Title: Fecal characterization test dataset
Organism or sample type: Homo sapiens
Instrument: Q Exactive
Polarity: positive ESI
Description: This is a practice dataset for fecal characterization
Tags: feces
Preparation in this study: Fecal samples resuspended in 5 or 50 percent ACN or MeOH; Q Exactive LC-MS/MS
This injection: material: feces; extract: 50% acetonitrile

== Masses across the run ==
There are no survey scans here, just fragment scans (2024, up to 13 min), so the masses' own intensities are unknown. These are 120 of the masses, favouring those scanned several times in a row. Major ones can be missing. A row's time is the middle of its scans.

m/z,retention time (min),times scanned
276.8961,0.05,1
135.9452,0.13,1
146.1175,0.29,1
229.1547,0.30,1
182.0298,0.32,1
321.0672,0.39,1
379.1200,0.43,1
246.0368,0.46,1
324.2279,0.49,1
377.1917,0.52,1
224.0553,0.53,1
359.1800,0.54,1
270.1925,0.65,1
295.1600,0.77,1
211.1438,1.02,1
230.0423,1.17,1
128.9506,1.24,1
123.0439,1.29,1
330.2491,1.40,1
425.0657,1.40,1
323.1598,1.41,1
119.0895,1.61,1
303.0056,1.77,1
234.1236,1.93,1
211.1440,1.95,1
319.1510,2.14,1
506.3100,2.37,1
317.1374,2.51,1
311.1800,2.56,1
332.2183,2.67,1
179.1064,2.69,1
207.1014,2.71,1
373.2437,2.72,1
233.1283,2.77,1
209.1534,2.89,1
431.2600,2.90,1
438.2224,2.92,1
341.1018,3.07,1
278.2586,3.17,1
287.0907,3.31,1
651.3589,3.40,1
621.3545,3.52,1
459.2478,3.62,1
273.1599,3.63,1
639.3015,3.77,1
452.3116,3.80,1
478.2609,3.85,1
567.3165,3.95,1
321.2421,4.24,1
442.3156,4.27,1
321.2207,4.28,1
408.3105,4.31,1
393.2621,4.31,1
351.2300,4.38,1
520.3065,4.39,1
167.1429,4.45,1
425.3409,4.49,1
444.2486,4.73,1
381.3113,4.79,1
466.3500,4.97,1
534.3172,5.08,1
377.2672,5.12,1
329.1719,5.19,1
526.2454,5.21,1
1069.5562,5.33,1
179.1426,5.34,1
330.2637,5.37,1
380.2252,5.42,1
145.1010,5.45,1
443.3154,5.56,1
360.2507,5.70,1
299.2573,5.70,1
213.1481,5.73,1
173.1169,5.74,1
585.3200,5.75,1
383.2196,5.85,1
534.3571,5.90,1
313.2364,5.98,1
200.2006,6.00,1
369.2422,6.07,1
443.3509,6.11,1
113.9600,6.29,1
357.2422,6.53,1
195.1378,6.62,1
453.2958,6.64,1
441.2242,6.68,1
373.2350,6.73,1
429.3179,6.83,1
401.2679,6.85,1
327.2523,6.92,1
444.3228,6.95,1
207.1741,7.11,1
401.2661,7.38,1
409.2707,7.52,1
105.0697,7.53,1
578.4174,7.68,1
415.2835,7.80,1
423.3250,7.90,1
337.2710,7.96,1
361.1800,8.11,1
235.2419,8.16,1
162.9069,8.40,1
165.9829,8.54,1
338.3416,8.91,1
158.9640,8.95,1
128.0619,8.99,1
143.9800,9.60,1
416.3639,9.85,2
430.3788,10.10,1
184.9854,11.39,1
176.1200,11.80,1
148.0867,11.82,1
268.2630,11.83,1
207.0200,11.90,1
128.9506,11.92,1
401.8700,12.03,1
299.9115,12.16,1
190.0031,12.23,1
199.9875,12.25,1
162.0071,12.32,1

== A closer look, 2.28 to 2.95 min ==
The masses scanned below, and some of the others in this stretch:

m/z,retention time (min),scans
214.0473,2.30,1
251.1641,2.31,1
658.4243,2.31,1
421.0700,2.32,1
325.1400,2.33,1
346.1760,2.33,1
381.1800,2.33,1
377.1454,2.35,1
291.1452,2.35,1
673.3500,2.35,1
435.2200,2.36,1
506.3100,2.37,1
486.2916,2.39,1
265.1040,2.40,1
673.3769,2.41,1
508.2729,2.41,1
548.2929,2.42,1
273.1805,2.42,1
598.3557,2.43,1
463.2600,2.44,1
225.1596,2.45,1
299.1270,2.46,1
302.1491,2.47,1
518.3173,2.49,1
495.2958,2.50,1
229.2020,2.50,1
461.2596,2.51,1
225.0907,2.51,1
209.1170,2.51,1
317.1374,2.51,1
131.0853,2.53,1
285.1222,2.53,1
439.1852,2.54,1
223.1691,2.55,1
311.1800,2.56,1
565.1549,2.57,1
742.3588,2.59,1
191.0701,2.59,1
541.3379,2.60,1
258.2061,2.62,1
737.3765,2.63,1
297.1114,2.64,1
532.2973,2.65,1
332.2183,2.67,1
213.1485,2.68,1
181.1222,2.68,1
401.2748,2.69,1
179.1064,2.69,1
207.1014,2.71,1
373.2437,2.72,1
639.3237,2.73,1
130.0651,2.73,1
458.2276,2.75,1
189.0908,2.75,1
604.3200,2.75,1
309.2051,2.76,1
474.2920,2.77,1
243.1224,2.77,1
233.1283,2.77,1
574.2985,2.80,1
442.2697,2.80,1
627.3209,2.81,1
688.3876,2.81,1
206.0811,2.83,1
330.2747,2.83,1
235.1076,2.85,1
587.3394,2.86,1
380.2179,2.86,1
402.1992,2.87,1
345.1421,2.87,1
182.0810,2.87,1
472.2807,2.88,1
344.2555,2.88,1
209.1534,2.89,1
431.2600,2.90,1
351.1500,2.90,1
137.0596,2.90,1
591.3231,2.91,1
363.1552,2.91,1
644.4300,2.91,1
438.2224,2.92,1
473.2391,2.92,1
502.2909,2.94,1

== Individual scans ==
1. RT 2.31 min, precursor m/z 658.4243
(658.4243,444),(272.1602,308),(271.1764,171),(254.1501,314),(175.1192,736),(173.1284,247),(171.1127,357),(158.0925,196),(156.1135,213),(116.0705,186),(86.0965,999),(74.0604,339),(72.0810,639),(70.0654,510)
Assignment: C29H56N9O8+; most likely C29H55N9O8 as [M+H]+. No structure assigned. Class: Polypeptides.
Annotated peaks: m/z 70.0654 C4H8N+; m/z 72.0810 C4H10N+; m/z 74.0604 C3H8NO+; m/z 86.0965 C5H12N+; m/z 116.0705 C5H10NO2+; m/z 156.1135 C7H14N3O+; m/z 158.0925 C6H12N3O2+; m/z 171.1127 C8H15N2O2+; m/z 173.1284 C8H17N2O2+; m/z 175.1192 C6H15N4O2+; m/z 254.1501 C12H20N3O3+; m/z 271.1764 C12H23N4O3+; m/z 272.1602 C12H22N3O4+; m/z 658.4243 precursor

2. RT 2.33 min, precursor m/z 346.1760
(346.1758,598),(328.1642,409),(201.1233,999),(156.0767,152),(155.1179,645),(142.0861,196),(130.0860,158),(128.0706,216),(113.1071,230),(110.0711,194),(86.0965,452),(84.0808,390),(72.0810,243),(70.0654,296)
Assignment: Tentative composition C18H24N3O4+.
Structure candidates for C18H23N3O4 [M+H]+, most likely first: CC(=O)NC(CCCCNCC(=O)c1c[nH]c2ccccc12)C(=O)O (in silico), p=16%; not listed, p=84%
Annotated peaks: m/z 70.0654 C4H8N+; m/z 72.0810 C4H10N+; m/z 84.0808 C5H10N+; m/z 86.0965 C5H12N+; m/z 110.0711 C5H8N3+; m/z 113.1071 C6H13N2+; m/z 128.0706 C6H10NO2+; m/z 130.0860 C6H12NO2+; m/z 142.0861 C7H12NO2+; m/z 155.1179 C8H15N2O+; m/z 156.0767 C6H10N3O2+; m/z 201.1233 C9H17N2O3+; m/z 328.1642 C18H22N3O3+; m/z 346.1758 precursor

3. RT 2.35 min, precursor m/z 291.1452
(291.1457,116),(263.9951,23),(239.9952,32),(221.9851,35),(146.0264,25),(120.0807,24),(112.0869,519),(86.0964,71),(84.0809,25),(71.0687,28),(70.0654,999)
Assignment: Ranked ion formulas (unconfirmed): C14H19N4O3+, score 0.71. Top candidate: [M+H]+ of C14H18N4O3. If C14H19N4O3+: assigned ions: 112.0869 C5H10N3+, 86.0964 C5H12N+, 70.0654 C4H8N+.

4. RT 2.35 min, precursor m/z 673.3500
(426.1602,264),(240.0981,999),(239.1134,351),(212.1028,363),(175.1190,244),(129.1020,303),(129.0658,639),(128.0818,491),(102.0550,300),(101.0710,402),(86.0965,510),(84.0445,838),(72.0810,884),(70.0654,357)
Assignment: C28H49N8O11+; most likely C28H48N8O11 as [M+H]+. No structure assigned. Class: Polypeptides.
Annotated peaks: m/z 70.0654 C4H8N+; m/z 72.0810 C4H10N+; m/z 84.0445 C4H6NO+; m/z 86.0965 C5H12N+; m/z 101.0710 C4H9N2O+; m/z 102.0550 C4H8NO2+; m/z 128.0818 C5H10N3O+; m/z 129.0658 C5H9N2O2+; m/z 129.1020 C6H13N2O+; m/z 175.1190 C6H15N4O2+; m/z 212.1028 C9H14N3O3+; m/z 240.0981 C10H14N3O4+

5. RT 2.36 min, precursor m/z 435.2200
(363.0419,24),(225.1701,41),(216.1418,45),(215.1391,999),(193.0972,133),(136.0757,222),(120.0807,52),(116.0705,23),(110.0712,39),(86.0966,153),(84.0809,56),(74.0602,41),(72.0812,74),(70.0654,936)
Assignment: Small ions: 136.0757 C8H10NO+, 120.0807 C8H10N+, 86.0966 C5H12N+, 84.0809 C5H10N+, 72.0812 C4H10N+, 70.0654 C4H8N+.

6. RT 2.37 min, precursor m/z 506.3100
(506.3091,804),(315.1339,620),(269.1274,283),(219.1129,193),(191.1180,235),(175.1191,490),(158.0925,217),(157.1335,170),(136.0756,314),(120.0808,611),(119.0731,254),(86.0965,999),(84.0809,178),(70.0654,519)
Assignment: Small ions: 158.0925 C6H12N3O2+, 157.1335 C8H17N2O+, 136.0756 C8H10NO+, 120.0808 C8H10N+, 86.0965 C5H12N+, 84.0809 C5H10N+, 70.0654 C4H8N+.

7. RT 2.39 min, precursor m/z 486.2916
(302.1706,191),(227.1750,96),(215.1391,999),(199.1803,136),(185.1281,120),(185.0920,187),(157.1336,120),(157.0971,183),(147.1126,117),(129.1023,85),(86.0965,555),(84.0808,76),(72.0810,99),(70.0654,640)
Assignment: C22H40N5O7+; most likely C22H39N5O7 as [M+H]+. No structure assigned. Class: Polypeptides.
Structure candidates for C22H39N5O7 [M+H]+, most likely first: CC(C)CC(NC(=O)C(C)N)C(=O)NC(CO)C(=O)N1CCCC1C(=O)NC(C(=O)O)C(C)C (in silico), p=6%; CC(C)CC(N)C(=O)NC(C)C(=O)NC(CO)C(=O)N1CCCC1C(=O)NC(C(=O)O)C(C)C (in silico), p=6%; not listed, p=88%
Annotated peaks: m/z 70.0654 C4H8N+; m/z 72.0810 C4H10N+; m/z 84.0808 C5H10N+; m/z 86.0965 C5H12N+; m/z 129.1023 C6H13N2O+; m/z 147.1126 C6H15N2O2+; m/z 157.0971 C7H13N2O2+; m/z 157.1336 C8H17N2O+; m/z 185.0920 C8H13N2O3+; m/z 185.1281 C9H17N2O2+; m/z 199.1803 C11H23N2O+; m/z 215.1391 C10H19N2O3+; m/z 227.1750 C12H23N2O2+; m/z 302.1706 C13H24N3O5+

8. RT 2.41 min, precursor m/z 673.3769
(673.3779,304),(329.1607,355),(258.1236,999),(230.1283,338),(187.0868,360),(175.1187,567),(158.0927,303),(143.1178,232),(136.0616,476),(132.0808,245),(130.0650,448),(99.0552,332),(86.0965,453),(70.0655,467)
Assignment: Small ions: 143.1178 C7H15N2O+, 136.0616 C5H6N5+, 132.0808 C9H10N+, 130.0650 C9H8N+, 99.0552 C4H7N2O+, 86.0965 C5H12N+, 70.0655 C4H8N+.

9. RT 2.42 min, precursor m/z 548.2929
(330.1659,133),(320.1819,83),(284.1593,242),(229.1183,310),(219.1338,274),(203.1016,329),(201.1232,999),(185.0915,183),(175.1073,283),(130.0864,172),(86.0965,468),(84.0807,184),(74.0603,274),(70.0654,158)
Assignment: C23H42N5O10+; most likely C23H41N5O10 as [M+H]+. No structure assigned.
Annotated peaks: m/z 70.0654 C4H8N+; m/z 74.0603 C3H8NO+; m/z 84.0807 C5H10N+; m/z 86.0965 C5H12N+; m/z 130.0864 C6H12NO2+; m/z 175.1073 C7H15N2O3+; m/z 185.0915 C8H13N2O3+; m/z 201.1232 C9H17N2O3+; m/z 219.1338 C9H19N2O4+; m/z 229.1183 C10H17N2O4+; m/z 284.1593 C13H22N3O4+; m/z 320.1819 C13H26N3O6+; m/z 330.1659 C14H24N3O6+

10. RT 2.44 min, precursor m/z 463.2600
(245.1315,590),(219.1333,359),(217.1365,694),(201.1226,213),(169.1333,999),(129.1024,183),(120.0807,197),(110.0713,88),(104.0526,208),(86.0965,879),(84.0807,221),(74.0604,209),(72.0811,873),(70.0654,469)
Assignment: C20H39N4O6S+; most likely C20H38N4O6S as [M+H]+. No structure assigned. Class: Carboxylic acids and derivatives.
Annotated peaks: m/z 70.0654 C4H8N+; m/z 72.0811 C4H10N+; m/z 74.0604 C3H8NO+; m/z 84.0807 C5H10N+; m/z 86.0965 C5H12N+; m/z 104.0526 C4H10NS+; m/z 110.0713 C5H8N3+; m/z 120.0807 C8H10N+; m/z 129.1024 C6H13N2O+; m/z 169.1333 C9H17N2O+; m/z 201.1226 C9H17N2O3+; m/z 217.1365 C10H21N2OS+; m/z 219.1333 C9H19N2O4+

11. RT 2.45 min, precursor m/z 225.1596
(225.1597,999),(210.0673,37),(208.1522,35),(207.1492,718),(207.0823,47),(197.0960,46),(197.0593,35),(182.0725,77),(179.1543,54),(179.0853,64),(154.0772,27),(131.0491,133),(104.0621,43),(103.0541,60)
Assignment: Tentative composition C12H21N2O2+. The call may need more than this one scan.
Structure candidates for C12H20N2O2 [M+H]+, most likely first: 8-(1-methylimidazol-2-yl)octanoic acid, Cn1ccnc1CCCCCCCC(=O)O, p=11%; not listed, p=89%
Annotated peaks: m/z 103.0541 C8H7+; m/z 179.1543 C11H19N2+; m/z 207.1492 C12H19N2O+; m/z 225.1597 precursor

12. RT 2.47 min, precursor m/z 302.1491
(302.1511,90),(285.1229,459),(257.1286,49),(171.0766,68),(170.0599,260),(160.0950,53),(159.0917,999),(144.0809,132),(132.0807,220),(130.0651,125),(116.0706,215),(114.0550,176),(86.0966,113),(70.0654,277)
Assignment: Formula C16H19N3O3, ion [M+H]+. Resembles trp-pro (NC(Cc1c[nH]c2ccccc12)C(=O)N1CCCC1C(=O)O) but not peak for peak; possibly an isomer. (Organic acids and derivatives / Carboxylic acids and derivatives).
Annotated peaks: m/z 132.0807 C9H10N+; m/z 144.0809 C10H10N+; m/z 159.0917 C10H11N2+; m/z 170.0599 C11H8NO+; m/z 257.1286 C15H17N2O2+; m/z 285.1229 C16H17N2O3+; m/z 302.1511 precursor

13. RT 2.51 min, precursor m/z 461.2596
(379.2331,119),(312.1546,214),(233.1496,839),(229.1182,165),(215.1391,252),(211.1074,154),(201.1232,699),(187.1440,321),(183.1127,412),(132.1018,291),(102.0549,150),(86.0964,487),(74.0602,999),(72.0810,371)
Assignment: C20H37N4O8+; most likely C20H36N4O8 as [M+H]+. No structure assigned. A better scan would help confirm this.
Structure candidates for C20H36N4O8 [M+H]+, most likely first: CC(C)CC(NC(=O)C(NC(=O)C(NC(=O)C(N)CCC(=O)O)C(C)C)C(C)O)C(=O)O (in silico), p=7%; CCC(C)C(NC(=O)C(NC(=O)C(NC(=O)C(N)CCC(=O)O)C(C)C)C(C)O)C(=O)O (in silico), p=3%; not listed, p=90%
Annotated peaks: m/z 72.0810 C4H10N+; m/z 74.0602 C3H8NO+; m/z 86.0964 C5H12N+; m/z 102.0549 C4H8NO2+; m/z 132.1018 C6H14NO2+; m/z 183.1127 C9H15N2O2+; m/z 187.1440 C9H19N2O2+; m/z 201.1232 C9H17N2O3+; m/z 211.1074 C10H15N2O3+; m/z 215.1391 C10H19N2O3+; m/z 229.1182 C10H17N2O4+; m/z 233.1496 C10H21N2O4+; m/z 312.1546 C14H22N3O5+

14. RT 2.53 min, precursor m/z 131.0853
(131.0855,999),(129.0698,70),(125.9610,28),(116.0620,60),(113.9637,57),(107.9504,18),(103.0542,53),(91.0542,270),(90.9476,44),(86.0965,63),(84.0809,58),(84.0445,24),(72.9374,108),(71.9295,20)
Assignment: Mass differences fit C2H4 to 103.0542. Small ions: 129.0698 C10H9+, 103.0542 C8H7+, 91.0542 C7H7+.

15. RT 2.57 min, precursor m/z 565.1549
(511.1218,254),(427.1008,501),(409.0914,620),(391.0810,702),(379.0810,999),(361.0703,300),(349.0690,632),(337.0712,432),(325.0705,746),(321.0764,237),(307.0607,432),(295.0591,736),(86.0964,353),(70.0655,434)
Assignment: Small ions: 86.0964 C5H12N+, 70.0655 C4H8N+.

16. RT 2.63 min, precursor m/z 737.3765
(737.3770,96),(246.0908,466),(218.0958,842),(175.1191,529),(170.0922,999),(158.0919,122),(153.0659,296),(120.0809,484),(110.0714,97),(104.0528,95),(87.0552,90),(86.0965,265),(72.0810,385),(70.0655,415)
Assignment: Small ions: 170.0922 C7H12N3O2+, 158.0919 C6H12N3O2+, 153.0659 C7H9N2O2+, 120.0809 C8H10N+, 110.0714 C5H8N3+, 87.0552 C3H7N2O+, 86.0965 C5H12N+, 72.0810 C4H10N+, 70.0655 C4H8N+.

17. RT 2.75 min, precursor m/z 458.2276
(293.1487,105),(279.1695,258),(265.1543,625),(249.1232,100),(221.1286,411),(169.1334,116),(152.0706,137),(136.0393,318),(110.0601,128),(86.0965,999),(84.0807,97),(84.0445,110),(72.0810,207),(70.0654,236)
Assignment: Tentative composition C24H32N3O6+.
Annotated peaks: m/z 70.0654 C4H8N+; m/z 72.0810 C4H10N+; m/z 84.0445 C4H6NO+; m/z 84.0807 C5H10N+; m/z 86.0965 C5H12N+; m/z 110.0601 C6H8NO+; m/z 136.0393 C7H6NO2+; m/z 152.0706 C8H10NO2+; m/z 169.1334 C9H17N2O+; m/z 221.1286 C12H17N2O2+; m/z 249.1232 C13H17N2O3+; m/z 265.1543 C14H21N2O3+; m/z 279.1695 C15H23N2O3+; m/z 293.1487 C15H21N2O4+

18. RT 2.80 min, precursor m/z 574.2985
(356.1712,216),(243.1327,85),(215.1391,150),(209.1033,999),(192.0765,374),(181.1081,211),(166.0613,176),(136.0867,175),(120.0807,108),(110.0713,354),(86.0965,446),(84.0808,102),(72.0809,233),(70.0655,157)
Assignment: Small ions: 136.0867 C7H10N3+, 120.0807 C8H10N+, 110.0713 C5H8N3+, 86.0965 C5H12N+, 84.0808 C5H10N+, 72.0809 C4H10N+, 70.0655 C4H8N+.

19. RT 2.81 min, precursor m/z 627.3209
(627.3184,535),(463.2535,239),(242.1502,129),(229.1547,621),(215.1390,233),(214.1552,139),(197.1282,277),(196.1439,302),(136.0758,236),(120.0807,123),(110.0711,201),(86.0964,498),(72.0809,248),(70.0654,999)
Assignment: C27H48N4NaO11+; most likely C27H48N4O11 as [M+Na]+. No structure assigned. This ion alone may not settle the call.
Annotated peaks: m/z 70.0654 C4H8N+; m/z 72.0809 C4H10N+; m/z 86.0964 C5H12N+; m/z 110.0711 C5H8N3+; m/z 120.0807 C8H10N+; m/z 136.0758 C8H10NO+; m/z 196.1439 C10H18N3O+; m/z 197.1282 C10H17N2O2+; m/z 214.1552 C10H20N3O2+; m/z 215.1390 C10H19N2O3+; m/z 229.1547 C11H21N2O3+; m/z 242.1502 C11H20N3O3+; m/z 627.3184 precursor

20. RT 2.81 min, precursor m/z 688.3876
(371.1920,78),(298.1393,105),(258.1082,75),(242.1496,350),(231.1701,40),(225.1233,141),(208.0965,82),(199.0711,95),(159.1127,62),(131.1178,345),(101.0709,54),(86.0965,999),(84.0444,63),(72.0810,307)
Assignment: C30H54N7O11+; most likely C30H53N7O11 as [M+H]+. No structure assigned. Class: Carboxylic acids and derivatives.
Annotated peaks: m/z 72.0810 C4H10N+; m/z 84.0444 C4H6NO+; m/z 86.0965 C5H12N+; m/z 101.0709 C4H9N2O+; m/z 131.1178 C6H15N2O+; m/z 159.1127 C7H15N2O2+; m/z 199.0711 C8H11N2O4+; m/z 208.0965 C11H14NO3+; m/z 225.1233 C11H17N2O3+; m/z 231.1701 C11H23N2O3+; m/z 242.1496 C11H20N3O3+; m/z 258.1082 C10H16N3O5+; m/z 298.1393 C13H20N3O5+

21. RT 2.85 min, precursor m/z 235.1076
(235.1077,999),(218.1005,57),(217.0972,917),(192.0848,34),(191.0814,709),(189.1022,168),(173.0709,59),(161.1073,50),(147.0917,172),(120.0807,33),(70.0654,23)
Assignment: [M+H]+ of C12H14N2O3; best candidate, uncertain: 4-(2-hydroxyethyl)-6,7-dimethyl-1H-quinoxaline-2,3-dione, Cc1cc2[nH]c(=O)c(=O)n(CCO)c2cc1C.
Structure candidates for C12H14N2O3 [M+H]+, most likely first: 4-(2-hydroxyethyl)-6,7-dimethyl-1H-quinoxaline-2,3-dione, Cc1cc2[nH]c(=O)c(=O)n(CCO)c2cc1C, p=56%; not listed, p=44%
Annotated peaks: m/z 147.0917 C9H11N2+; m/z 161.1073 C10H13N2+; m/z 173.0709 C10H9N2O+; m/z 189.1022 C11H13N2O+; m/z 191.0814 C10H11N2O2+; m/z 217.0972 C12H13N2O2+; m/z 235.1077 precursor

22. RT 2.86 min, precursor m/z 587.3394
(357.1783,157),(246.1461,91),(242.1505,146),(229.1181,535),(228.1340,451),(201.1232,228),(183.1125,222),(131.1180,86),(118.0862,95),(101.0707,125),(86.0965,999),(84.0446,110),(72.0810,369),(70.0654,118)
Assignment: Tentative composition C26H47N6O9+.
Annotated peaks: m/z 70.0654 C4H8N+; m/z 72.0810 C4H10N+; m/z 84.0446 C4H6NO+; m/z 86.0965 C5H12N+; m/z 101.0707 C4H9N2O+; m/z 118.0862 C5H12NO2+; m/z 131.1180 C6H15N2O+; m/z 183.1125 C9H15N2O2+; m/z 201.1232 C9H17N2O3+; m/z 228.1340 C10H18N3O3+; m/z 229.1181 C10H17N2O4+; m/z 242.1505 C11H20N3O3+

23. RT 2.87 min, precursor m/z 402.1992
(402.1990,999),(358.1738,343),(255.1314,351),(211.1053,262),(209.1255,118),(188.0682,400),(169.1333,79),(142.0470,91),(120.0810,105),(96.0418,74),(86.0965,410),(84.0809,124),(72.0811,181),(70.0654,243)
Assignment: C19H29N3NaO5+; most likely C19H29N3O5 as [M+Na]+. No structure assigned. Class: Polypeptides.
Structure candidates for C19H29N3O5 [M+Na]+, most likely first: Thr-Ile-Phe, CCC(C)C(NC(=O)C(N)C(C)O)C(=O)NC(Cc1ccccc1)C(=O)O, p=11%; not listed, p=89%
Annotated peaks: m/z 70.0654 C4H8N+; m/z 72.0811 C4H10N+; m/z 84.0809 C5H10N+; m/z 86.0965 C5H12N+; m/z 96.0418 C3H7NNaO+; m/z 120.0810 C8H10N+; m/z 142.0470 C4H9NNaO3+; m/z 169.1333 C9H17N2O+; m/z 188.0682 C9H11NNaO2+; m/z 209.1255 C9H18N2NaO2+; m/z 211.1053 C8H16N2NaO3+; m/z 255.1314 C10H20N2NaO4+; m/z 358.1738 C17H25N3NaO4+; m/z 402.1990 precursor

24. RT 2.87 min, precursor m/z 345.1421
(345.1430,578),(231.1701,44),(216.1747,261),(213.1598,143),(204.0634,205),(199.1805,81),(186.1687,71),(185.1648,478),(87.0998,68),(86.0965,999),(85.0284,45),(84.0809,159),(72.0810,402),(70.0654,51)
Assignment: Small ions: 86.0965 C5H12N+, 84.0809 C5H10N+, 72.0810 C4H10N+, 70.0654 C4H8N+.

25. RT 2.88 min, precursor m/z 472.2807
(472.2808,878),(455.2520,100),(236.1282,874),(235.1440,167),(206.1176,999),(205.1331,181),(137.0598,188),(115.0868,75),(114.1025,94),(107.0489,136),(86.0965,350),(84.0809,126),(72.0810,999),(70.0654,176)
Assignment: C26H38N3O5+; most likely C26H37N3O5 as [M+H]+. No structure assigned. A better scan would help confirm this.
Structure candidates for C26H37N3O5 [M+H]+, most likely first: COc1cc(CCC(=O)NCCCN(CCCCN)C(=O)CCc2ccc(O)cc2)ccc1O (in silico), p=10%; COc1cc(CCC(=O)N(CCCCN)CCCNC(=O)CCc2ccc(O)cc2)ccc1O (in silico), p=4%; not listed, p=86%
Annotated peaks: m/z 70.0654 C4H8N+; m/z 72.0810 C4H10N+; m/z 84.0809 C5H10N+; m/z 86.0965 C5H12N+; m/z 107.0489 C7H7O+; m/z 114.1025 C5H12N3+; m/z 115.0868 C5H11N2O+; m/z 137.0598 C8H9O2+; m/z 205.1331 C12H17N2O+; m/z 206.1176 C12H16NO2+; m/z 235.1440 C13H19N2O2+; m/z 236.1282 C13H18NO3+; m/z 472.2808 precursor

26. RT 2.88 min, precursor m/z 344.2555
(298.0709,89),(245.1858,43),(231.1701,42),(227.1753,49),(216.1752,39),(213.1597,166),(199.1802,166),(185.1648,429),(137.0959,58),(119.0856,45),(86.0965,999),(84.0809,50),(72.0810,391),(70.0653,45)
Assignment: Tentatively Val-Leu-Ile, CCC(C)C(NC(=O)C(CC(C)C)NC(=O)C(N)C(C)C)C(=O)O or a related isomer (C17H33N3O4, [M+H]+). Class: Polypeptides.
Annotated peaks: m/z 70.0653 C4H8N+; m/z 72.0810 C4H10N+; m/z 84.0809 C5H10N+; m/z 86.0965 C5H12N+; m/z 119.0856 C9H11+; m/z 137.0959 C9H13O+; m/z 185.1648 C10H21N2O+; m/z 199.1802 C11H23N2O+; m/z 213.1597 C11H21N2O2+; m/z 227.1753 C12H23N2O2+; m/z 231.1701 C11H23N2O3+; m/z 245.1858 C12H25N2O3+

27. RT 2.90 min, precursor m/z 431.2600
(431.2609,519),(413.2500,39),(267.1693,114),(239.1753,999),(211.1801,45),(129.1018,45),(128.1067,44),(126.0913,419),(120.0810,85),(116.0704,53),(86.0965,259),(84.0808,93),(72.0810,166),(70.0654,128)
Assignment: Small ions: 126.0913 C7H12NO+, 120.0810 C8H10N+, 116.0704 C5H10NO2+, 86.0965 C5H12N+, 84.0808 C5H10N+, 72.0810 C4H10N+, 70.0654 C4H8N+.

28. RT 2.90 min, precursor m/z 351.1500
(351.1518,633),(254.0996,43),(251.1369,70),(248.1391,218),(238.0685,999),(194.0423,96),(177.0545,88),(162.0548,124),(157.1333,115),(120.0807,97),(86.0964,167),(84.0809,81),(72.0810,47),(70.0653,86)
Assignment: Small ions: 157.1333 C8H17N2O+, 120.0807 C8H10N+, 86.0964 C5H12N+, 84.0809 C5H10N+, 70.0653 C4H8N+.

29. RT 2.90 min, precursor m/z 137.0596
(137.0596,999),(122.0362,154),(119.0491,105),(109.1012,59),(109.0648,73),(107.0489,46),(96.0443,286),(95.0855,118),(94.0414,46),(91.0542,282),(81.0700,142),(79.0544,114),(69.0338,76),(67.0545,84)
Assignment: C8H9O2+; most likely C8H8O2 as [M+H]+. No structure assigned.
Structure candidates for C8H8O2 [M+H]+, most likely first: OCC#CC#CC=CCO (in silico), p=14%; Phenylacetic acid, O=C(O)Cc1ccccc1, p=4%; 2,5-Dimethyl-1,4-benzoquinone, CC1=CC(=O)C(C)=CC1=O, p=3%; not listed, p=79%
Annotated peaks: m/z 67.0545 C5H7+; m/z 69.0338 C4H5O+; m/z 79.0544 C6H7+; m/z 81.0700 C6H9+; m/z 91.0542 C7H7+; m/z 94.0414 C6H6O+•; m/z 107.0489 C7H7O+; m/z 109.0648 C7H9O+; m/z 119.0491 C8H7O+; m/z 122.0362 C7H6O2+•; m/z 137.0596 precursor

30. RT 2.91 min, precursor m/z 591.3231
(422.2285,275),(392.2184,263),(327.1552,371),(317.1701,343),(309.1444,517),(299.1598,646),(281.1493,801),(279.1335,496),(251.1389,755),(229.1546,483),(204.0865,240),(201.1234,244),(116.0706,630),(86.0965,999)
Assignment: C26H47N4O11+; most likely C26H46N4O11 as [M+H]+. No structure assigned.
Annotated peaks: m/z 86.0965 C5H12N+; m/z 116.0706 C5H10NO2+; m/z 201.1234 C9H17N2O3+; m/z 204.0865 C8H14NO5+; m/z 229.1546 C11H21N2O3+; m/z 251.1389 C13H19N2O3+; m/z 279.1335 C14H19N2O4+; m/z 281.1493 C14H21N2O4+; m/z 299.1598 C14H23N2O5+; m/z 309.1444 C15H21N2O5+; m/z 317.1701 C14H25N2O6+; m/z 327.1552 C15H23N2O6+; m/z 392.2184 C22H32O6+•; m/z 422.2285 C23H34O7+•

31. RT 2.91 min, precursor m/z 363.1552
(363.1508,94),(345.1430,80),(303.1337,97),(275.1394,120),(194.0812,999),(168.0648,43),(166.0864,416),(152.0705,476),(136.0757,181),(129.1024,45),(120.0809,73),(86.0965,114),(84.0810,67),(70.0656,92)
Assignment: C18H23N2O6+; most likely C18H22N2O6 as [M+H]+. No structure assigned.
Annotated peaks: m/z 70.0656 C4H8N+; m/z 84.0810 C5H10N+; m/z 86.0965 C5H12N+; m/z 120.0809 C8H10N+; m/z 129.1024 C6H13N2O+; m/z 136.0757 C8H10NO+; m/z 152.0705 C8H10NO2+; m/z 166.0864 C9H12NO2+; m/z 168.0648 C8H10NO3+; m/z 194.0812 C10H12NO3+; m/z 275.1394 C15H19N2O3+; m/z 303.1337 C16H19N2O4+; m/z 345.1430 C18H21N2O5+; m/z 363.1508 precursor

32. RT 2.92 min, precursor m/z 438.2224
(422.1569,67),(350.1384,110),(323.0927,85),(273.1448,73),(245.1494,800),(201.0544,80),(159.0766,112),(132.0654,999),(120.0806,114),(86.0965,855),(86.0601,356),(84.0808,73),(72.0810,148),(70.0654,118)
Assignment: Ranked ion formulas (unconfirmed): C21H32N3O7+, score 0.56. Top candidate: [M+H]+ of C21H31N3O7. If C21H32N3O7+: fragments: 273.1448 C12H21N2O5+, 245.1494 C11H21N2O4+, 201.0544 C12H9O3+, 159.0766 C6H11N2O3+, 132.0654 C5H10NO3+, 120.0806 C8H10N+, 86.0965 C5H12N+, 86.0601 C4H8NO+, 84.0808 C5H10N+, 72.0810 C4H10N+, 70.0654 C4H8N+.

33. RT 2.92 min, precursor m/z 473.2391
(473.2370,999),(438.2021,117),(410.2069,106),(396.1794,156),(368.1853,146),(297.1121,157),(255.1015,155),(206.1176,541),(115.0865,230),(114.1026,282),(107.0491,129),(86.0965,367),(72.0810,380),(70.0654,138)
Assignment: Tentative composition C24H33N4O6+. This ion alone may not settle the call.
Annotated peaks: m/z 70.0654 C4H8N+; m/z 72.0810 C4H10N+; m/z 86.0965 C5H12N+; m/z 107.0491 C7H7O+; m/z 114.1026 C5H12N3+; m/z 115.0865 C5H11N2O+; m/z 206.1176 C12H16NO2+; m/z 255.1015 C16H15O3+; m/z 297.1121 C18H17O4+; m/z 368.1853 C22H26NO4+; m/z 396.1794 C23H26NO5+; m/z 410.2069 C23H28N3O4+; m/z 438.2021 C24H28N3O5+; m/z 473.2370 precursor

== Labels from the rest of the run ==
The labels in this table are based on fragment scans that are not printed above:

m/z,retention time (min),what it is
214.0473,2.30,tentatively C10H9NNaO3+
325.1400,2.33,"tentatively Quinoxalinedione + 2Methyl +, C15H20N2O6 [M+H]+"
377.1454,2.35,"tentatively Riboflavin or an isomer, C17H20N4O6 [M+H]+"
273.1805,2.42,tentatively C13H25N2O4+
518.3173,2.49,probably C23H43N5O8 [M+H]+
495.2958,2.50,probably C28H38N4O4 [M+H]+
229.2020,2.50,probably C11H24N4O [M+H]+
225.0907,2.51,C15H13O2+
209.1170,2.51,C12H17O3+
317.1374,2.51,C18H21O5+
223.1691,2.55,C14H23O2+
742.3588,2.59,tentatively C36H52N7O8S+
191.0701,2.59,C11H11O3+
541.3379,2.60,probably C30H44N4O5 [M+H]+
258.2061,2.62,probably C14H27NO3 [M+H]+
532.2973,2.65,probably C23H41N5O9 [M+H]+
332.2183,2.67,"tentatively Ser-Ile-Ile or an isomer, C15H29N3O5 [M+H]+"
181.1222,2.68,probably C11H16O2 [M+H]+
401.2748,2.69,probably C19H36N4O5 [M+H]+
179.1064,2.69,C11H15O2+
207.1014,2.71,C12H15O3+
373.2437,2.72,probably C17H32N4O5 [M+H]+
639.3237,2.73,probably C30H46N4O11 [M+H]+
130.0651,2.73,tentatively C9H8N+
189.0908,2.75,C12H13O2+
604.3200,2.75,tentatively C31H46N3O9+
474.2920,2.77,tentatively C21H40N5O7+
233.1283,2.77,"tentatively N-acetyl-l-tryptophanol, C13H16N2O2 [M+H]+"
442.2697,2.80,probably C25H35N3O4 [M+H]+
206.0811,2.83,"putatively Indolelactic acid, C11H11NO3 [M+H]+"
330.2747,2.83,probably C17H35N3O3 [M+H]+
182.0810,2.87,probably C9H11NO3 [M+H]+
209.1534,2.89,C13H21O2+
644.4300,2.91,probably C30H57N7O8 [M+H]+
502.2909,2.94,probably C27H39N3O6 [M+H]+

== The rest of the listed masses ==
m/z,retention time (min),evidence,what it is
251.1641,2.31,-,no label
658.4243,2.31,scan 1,probably C29H55N9O8 [M+H]+
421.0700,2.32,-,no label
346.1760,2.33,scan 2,tentatively C18H24N3O4+
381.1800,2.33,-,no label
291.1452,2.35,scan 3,no label
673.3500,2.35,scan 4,probably C28H48N8O11 [M+H]+
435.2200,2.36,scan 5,no label
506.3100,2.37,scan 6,no label
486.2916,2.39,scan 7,probably C22H39N5O7 [M+H]+
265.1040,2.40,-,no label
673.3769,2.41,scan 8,no label
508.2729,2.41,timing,probably [M+Na]+ of the molecule that gives 486.2916 (C22H39N5O7)
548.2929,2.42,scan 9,probably C23H41N5O10 [M+H]+
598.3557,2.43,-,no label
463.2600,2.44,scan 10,probably C20H38N4O6S [M+H]+
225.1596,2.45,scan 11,tentatively C12H21N2O2+
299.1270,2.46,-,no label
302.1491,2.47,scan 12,"tentatively trp-pro or an isomer, C16H19N3O3 [M+H]+"
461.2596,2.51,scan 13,probably C20H36N4O8 [M+H]+
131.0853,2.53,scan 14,no label
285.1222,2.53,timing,probably [M+H-NH3]+ of the molecule that gives 302.1491 (tentatively trp-pro or an isomer)
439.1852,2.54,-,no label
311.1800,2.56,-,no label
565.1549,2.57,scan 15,no label
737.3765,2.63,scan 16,no label
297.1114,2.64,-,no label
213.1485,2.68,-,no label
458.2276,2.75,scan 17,tentatively C24H32N3O6+
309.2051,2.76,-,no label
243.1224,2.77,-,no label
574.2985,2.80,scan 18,no label
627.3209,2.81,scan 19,probably C27H48N4O11 [M+Na]+
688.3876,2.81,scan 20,probably C30H53N7O11 [M+H]+
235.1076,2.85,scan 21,"tentatively 4-(2-hydroxyethyl)-6,7-dimethyl-1H-quinoxaline-2,3-dione, C12H14N2O3 [M+H]+"
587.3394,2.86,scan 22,tentatively C26H47N6O9+
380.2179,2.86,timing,probably [M+H]+ of the molecule that gives 402.1992 (C19H29N3O5)
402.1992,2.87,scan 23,probably C19H29N3O5 [M+Na]+
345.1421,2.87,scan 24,no label
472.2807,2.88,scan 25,probably C26H37N3O5 [M+H]+
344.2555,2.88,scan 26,"tentatively Val-Leu-Ile or an isomer, C17H33N3O4 [M+H]+"
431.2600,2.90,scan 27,no label
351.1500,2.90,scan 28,no label
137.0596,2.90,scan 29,probably C8H8O2 [M+H]+
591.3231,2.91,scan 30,probably C26H46N4O11 [M+H]+
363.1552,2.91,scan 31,probably C18H22N2O6 [M+H]+
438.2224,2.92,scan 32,no label
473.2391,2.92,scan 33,tentatively C24H33N4O6+

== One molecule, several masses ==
- At 2.39 min, 2 masses probably come from one molecule, C22H39N5O7: 486.2916 [M+H]+ and 508.2729 [M+Na]+.
- At 2.47 min, 2 masses probably come from one molecule, tentatively trp-pro or an isomer (C16H19N3O3): 302.1491 [M+H]+ and 285.1222 [M+H-NH3]+.
- At 2.87 min, 2 masses probably come from one molecule, C19H29N3O5: 402.1992 [M+Na]+ and 380.2179 [M+H]+.